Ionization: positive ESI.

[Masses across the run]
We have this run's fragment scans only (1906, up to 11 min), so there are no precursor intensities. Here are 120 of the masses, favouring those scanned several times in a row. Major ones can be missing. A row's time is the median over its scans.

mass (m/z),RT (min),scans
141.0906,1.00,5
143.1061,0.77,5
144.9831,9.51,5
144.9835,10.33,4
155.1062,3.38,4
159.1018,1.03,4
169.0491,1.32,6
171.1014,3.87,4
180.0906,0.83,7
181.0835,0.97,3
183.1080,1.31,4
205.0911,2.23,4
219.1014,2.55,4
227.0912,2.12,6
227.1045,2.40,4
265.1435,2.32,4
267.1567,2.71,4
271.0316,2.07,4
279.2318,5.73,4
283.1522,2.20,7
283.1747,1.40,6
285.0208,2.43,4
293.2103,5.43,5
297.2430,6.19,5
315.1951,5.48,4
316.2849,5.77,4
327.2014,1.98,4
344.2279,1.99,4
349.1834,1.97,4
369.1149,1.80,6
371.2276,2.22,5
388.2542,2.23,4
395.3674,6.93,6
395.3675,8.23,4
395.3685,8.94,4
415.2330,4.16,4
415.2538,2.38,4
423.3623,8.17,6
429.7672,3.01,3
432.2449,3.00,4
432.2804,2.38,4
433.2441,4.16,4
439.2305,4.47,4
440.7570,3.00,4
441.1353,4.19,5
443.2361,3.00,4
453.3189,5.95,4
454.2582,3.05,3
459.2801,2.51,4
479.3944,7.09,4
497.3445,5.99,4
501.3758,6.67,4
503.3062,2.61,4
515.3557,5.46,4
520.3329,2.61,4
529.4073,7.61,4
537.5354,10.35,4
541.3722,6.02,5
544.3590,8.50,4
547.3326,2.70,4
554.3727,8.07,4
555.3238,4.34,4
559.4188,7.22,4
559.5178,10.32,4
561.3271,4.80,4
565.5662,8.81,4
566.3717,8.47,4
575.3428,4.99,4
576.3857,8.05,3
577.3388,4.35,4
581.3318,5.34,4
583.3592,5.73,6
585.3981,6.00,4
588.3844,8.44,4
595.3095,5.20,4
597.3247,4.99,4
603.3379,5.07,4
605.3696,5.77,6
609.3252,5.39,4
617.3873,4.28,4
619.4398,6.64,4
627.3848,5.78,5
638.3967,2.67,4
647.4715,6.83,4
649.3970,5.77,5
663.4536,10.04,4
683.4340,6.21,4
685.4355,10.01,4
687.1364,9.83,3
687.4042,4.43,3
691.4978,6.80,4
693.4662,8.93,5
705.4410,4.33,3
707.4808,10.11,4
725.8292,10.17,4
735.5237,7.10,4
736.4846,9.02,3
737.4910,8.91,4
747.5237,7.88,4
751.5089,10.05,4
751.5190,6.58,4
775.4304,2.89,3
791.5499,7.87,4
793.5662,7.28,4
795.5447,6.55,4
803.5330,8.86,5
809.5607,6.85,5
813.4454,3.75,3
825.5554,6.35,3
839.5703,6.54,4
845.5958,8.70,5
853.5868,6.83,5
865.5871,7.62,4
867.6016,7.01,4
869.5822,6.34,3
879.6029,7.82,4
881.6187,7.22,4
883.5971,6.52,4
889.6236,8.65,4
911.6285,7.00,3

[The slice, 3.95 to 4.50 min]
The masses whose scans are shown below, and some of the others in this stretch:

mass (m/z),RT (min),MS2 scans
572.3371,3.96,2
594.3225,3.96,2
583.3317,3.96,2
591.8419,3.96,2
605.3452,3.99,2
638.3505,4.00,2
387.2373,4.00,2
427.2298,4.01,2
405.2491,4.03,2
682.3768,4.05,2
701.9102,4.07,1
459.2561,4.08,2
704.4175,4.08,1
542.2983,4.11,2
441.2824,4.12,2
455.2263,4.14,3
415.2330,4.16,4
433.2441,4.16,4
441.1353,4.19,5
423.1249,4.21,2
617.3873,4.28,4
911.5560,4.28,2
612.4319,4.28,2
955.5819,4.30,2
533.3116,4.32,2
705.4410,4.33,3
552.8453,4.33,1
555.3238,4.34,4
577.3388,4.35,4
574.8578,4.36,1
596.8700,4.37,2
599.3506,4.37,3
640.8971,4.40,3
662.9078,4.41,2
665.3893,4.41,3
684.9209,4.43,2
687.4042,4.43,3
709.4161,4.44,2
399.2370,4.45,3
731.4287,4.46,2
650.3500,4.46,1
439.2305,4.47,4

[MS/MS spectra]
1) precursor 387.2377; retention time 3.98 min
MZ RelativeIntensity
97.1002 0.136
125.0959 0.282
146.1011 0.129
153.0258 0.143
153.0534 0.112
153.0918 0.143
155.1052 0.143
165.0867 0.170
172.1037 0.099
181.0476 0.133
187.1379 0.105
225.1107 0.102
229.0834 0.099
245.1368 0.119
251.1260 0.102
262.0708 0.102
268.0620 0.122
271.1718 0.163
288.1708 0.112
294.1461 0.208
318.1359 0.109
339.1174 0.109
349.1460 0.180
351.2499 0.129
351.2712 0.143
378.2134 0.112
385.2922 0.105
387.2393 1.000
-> Best ion formula, uncertain: C20H35O7+.

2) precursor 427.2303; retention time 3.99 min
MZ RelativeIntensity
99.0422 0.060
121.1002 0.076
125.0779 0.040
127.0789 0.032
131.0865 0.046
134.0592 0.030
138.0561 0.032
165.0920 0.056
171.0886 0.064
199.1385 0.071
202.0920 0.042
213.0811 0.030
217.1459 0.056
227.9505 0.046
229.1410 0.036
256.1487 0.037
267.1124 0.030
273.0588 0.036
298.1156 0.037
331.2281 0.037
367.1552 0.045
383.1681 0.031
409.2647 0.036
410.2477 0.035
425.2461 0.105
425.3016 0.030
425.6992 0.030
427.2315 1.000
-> Best ion formula, uncertain: C20H36NaO8+. This scan alone may not settle the call.

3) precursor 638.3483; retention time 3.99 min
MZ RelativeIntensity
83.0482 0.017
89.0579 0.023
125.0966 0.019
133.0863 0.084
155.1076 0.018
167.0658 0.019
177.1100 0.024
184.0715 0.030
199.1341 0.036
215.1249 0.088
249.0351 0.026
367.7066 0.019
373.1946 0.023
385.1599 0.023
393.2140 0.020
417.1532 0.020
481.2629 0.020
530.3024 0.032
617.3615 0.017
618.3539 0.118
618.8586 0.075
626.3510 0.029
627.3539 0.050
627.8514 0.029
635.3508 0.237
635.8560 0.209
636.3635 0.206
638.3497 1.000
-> By mass alone: 133.0863 C6H13O3+, 125.0966 C8H13O+.

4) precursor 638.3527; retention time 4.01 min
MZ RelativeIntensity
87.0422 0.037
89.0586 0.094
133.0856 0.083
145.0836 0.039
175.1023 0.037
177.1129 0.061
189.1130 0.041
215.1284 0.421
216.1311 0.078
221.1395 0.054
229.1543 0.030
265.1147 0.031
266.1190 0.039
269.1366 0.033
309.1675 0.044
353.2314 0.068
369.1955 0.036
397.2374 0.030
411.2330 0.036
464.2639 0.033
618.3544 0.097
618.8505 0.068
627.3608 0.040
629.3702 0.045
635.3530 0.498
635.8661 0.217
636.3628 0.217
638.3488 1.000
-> By mass alone: 133.0856 C6H13O3+.

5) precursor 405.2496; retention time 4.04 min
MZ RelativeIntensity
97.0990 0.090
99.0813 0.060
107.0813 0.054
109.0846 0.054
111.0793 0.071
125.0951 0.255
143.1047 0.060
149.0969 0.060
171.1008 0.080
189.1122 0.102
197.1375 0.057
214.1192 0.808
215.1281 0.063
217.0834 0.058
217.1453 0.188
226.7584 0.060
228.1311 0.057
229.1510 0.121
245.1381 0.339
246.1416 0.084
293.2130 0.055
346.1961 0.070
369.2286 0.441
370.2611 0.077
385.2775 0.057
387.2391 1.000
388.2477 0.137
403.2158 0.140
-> Best ion formula, uncertain: C20H37O8+. This scan alone may not settle the call.

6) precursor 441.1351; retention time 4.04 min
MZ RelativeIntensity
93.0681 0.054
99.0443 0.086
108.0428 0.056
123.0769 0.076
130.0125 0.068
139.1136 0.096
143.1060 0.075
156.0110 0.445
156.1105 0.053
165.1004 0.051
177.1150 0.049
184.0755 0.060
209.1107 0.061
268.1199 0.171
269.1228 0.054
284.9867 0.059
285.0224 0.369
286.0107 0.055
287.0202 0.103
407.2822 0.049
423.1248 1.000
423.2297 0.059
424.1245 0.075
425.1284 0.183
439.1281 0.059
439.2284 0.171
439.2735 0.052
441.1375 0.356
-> Best ion formula, uncertain: C19H26ClN4O4S+. (p = 0.61).
Peak formulas, by exact mass: 441.1375 = C19H26ClN4O4S+ (precursor); 423.1248 = C19H24ClN4O3S+ (loss of H2O); 285.0224 = C12H12ClNO3S+•; 268.1199 = C13H19ClN3O+; 209.1107 = C11H17N2S+; 156.0110 = C6H6NO2S+; 143.1060 = C8H15O2+; 130.0125 = C4H4NO4+; 123.0769 = C3H11N2O3+; 99.0443 = C5H7O2+

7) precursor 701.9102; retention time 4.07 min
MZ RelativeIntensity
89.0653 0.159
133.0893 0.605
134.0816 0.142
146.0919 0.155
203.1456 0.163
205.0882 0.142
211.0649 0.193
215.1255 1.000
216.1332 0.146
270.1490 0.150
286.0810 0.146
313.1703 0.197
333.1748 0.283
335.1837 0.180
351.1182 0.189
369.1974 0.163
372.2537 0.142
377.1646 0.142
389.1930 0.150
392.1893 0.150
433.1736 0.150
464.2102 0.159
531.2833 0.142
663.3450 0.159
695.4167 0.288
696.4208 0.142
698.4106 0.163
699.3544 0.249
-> By mass alone: 146.0919 C5H12N3O2+, 134.0816 C5H12NO3+.

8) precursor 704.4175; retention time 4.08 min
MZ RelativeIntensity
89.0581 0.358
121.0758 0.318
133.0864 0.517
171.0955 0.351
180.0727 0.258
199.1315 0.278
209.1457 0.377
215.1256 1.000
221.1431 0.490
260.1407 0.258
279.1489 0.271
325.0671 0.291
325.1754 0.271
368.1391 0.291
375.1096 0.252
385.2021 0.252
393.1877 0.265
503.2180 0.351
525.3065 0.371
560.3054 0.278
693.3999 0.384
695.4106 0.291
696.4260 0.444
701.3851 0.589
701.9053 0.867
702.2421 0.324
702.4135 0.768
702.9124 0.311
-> By mass alone: 133.0864 C6H13O3+, 121.0758 C7H9N2+.

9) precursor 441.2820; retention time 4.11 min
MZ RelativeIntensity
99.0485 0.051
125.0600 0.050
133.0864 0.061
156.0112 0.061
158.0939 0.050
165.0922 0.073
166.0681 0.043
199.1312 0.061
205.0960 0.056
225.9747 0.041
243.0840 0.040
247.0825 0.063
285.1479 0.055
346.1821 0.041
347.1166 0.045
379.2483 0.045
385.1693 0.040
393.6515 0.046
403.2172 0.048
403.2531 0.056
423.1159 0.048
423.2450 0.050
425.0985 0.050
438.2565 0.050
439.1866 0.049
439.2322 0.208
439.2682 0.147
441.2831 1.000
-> By mass alone: 133.0864 C6H13O3+, 125.0600 C7H9O2+.

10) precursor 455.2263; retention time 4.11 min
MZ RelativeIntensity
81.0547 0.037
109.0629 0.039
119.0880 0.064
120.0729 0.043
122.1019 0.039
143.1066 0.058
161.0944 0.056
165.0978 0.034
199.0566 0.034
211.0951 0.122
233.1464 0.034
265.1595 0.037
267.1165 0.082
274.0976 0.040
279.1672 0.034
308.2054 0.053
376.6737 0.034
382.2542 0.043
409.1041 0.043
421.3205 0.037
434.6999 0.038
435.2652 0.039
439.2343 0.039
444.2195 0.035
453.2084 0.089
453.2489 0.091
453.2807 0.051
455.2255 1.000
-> Best ion formula, uncertain: C21H36NaO9+. This scan alone may not settle the call.

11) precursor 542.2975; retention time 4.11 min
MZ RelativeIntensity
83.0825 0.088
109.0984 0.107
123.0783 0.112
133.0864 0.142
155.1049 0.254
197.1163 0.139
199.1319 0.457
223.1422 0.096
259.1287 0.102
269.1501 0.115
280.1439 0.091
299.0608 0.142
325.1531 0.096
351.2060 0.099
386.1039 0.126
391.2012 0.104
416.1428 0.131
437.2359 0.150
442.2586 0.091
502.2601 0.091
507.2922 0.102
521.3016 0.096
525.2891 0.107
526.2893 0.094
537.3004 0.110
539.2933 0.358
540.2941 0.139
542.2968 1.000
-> By mass alone: 133.0864 C6H13O3+.

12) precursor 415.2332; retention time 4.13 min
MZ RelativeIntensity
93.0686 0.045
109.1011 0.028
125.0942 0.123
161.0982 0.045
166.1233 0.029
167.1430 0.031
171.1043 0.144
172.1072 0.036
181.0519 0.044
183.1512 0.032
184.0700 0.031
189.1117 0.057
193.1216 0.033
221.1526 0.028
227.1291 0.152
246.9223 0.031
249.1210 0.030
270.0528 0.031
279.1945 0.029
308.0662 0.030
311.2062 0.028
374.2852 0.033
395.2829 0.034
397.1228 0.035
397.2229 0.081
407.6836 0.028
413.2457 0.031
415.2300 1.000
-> Best ion formula, uncertain: C21H35O8+. This scan alone may not settle the call.

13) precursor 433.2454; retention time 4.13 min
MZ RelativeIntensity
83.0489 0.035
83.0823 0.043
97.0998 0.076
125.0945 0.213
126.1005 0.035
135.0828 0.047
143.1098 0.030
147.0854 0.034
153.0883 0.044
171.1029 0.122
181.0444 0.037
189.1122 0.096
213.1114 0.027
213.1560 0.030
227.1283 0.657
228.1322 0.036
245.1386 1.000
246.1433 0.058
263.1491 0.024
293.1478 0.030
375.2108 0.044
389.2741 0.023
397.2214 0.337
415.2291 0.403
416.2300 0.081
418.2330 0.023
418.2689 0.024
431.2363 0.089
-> Best ion formula, uncertain: C21H37O9+. This scan alone may not settle the call. (p = 0.69).
Peak formulas, by exact mass: 397.2214 = C21H33O7+ (loss of 2 H2O); 245.1386 = C12H21O5+; 227.1283 = C12H19O4+; 189.1122 = C9H17O4+

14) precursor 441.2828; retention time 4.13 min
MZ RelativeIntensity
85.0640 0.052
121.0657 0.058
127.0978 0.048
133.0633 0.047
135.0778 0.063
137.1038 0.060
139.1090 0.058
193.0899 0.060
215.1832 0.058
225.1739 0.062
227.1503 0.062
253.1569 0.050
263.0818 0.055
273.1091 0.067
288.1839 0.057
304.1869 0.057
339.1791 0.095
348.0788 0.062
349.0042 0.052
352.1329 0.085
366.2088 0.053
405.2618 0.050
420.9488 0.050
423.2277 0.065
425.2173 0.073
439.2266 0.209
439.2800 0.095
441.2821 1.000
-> Precursor loses 2 H2O to 405.2618. By mass alone: 127.0978 C5H11N4+.

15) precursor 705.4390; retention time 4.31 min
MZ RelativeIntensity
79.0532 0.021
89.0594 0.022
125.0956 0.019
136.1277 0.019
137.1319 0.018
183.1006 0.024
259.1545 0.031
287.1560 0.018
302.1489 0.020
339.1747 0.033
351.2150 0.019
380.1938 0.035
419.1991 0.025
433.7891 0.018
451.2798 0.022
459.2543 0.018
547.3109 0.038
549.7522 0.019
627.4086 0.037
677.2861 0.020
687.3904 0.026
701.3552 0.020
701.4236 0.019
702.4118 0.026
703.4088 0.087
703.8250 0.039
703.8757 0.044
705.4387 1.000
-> By mass alone: 137.1319 C10H17+, 89.0594 C4H9O2+.

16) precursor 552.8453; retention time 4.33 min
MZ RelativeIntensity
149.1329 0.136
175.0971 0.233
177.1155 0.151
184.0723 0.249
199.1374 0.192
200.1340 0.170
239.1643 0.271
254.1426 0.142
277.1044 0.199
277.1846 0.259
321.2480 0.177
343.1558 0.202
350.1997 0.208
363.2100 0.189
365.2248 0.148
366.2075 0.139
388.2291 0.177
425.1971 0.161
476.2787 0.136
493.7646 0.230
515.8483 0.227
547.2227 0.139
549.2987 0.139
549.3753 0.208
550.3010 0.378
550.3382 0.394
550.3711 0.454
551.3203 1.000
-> By mass alone: 149.1329 C11H17+.

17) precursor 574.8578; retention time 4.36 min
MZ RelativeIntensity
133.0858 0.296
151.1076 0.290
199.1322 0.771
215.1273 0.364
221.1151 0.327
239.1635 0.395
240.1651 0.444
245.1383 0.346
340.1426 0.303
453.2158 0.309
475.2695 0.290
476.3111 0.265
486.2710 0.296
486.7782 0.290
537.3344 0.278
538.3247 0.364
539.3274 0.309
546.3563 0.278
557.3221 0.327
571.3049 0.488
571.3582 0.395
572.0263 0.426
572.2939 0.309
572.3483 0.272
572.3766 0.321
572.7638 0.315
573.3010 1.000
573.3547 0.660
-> By mass alone: 151.1076 C5H15N2O3+, 133.0858 C6H13O3+.

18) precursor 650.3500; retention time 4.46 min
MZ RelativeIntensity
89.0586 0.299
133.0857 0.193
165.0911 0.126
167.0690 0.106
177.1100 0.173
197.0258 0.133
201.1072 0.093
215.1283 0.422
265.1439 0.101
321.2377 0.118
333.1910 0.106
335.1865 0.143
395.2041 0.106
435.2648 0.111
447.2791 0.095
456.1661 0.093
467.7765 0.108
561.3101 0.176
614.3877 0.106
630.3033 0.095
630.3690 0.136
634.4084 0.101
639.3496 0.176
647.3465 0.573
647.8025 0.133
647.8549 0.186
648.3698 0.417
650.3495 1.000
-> By mass alone: 165.0911 C10H13O2+, 133.0857 C6H13O3+.

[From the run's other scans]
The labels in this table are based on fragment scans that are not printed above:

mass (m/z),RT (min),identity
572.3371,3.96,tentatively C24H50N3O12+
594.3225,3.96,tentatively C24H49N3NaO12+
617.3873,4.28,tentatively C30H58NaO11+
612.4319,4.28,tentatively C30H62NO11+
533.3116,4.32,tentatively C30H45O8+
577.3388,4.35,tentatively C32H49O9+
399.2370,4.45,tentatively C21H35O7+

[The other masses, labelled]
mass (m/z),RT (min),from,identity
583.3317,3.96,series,"probably an ethoxylated polymer, one of a series with steps of C2H4O"
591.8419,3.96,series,"probably an ethoxylated polymer, one of a series with steps of C2H4O"
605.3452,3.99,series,"probably an ethoxylated polymer, one of a series with steps of C2H4O"
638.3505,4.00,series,"probably an ethoxylated polymer, one of a series with steps of C2H4O"
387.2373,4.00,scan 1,tentatively C20H35O7+
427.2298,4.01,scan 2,tentatively C20H36NaO8+
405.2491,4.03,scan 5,tentatively C20H37O8+
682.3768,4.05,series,"probably an ethoxylated polymer, one of a series with steps of C2H4O"
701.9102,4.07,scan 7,unassigned
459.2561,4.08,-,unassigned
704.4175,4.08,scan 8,unassigned
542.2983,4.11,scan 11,unassigned
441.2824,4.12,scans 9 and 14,unassigned
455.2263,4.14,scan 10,tentatively C21H36NaO9+
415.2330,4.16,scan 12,tentatively C21H35O8+
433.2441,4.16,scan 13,tentatively C21H37O9+
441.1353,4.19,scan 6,tentatively C19H26ClN4O4S+
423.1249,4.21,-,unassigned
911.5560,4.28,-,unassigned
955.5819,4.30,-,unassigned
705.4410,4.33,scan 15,unassigned
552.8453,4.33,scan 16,unassigned
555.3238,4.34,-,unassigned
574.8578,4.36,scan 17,unassigned
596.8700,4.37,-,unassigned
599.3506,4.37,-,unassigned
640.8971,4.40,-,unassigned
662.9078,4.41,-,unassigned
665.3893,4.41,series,"probably an ethoxylated polymer, one of a series with steps of C2H4O"
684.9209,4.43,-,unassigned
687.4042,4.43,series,"probably an ethoxylated polymer, one of a series with steps of C2H4O"
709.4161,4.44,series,"probably an ethoxylated polymer, one of a series with steps of C2H4O"
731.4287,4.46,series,"probably an ethoxylated polymer, one of a series with steps of C2H4O"
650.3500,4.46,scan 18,unassigned
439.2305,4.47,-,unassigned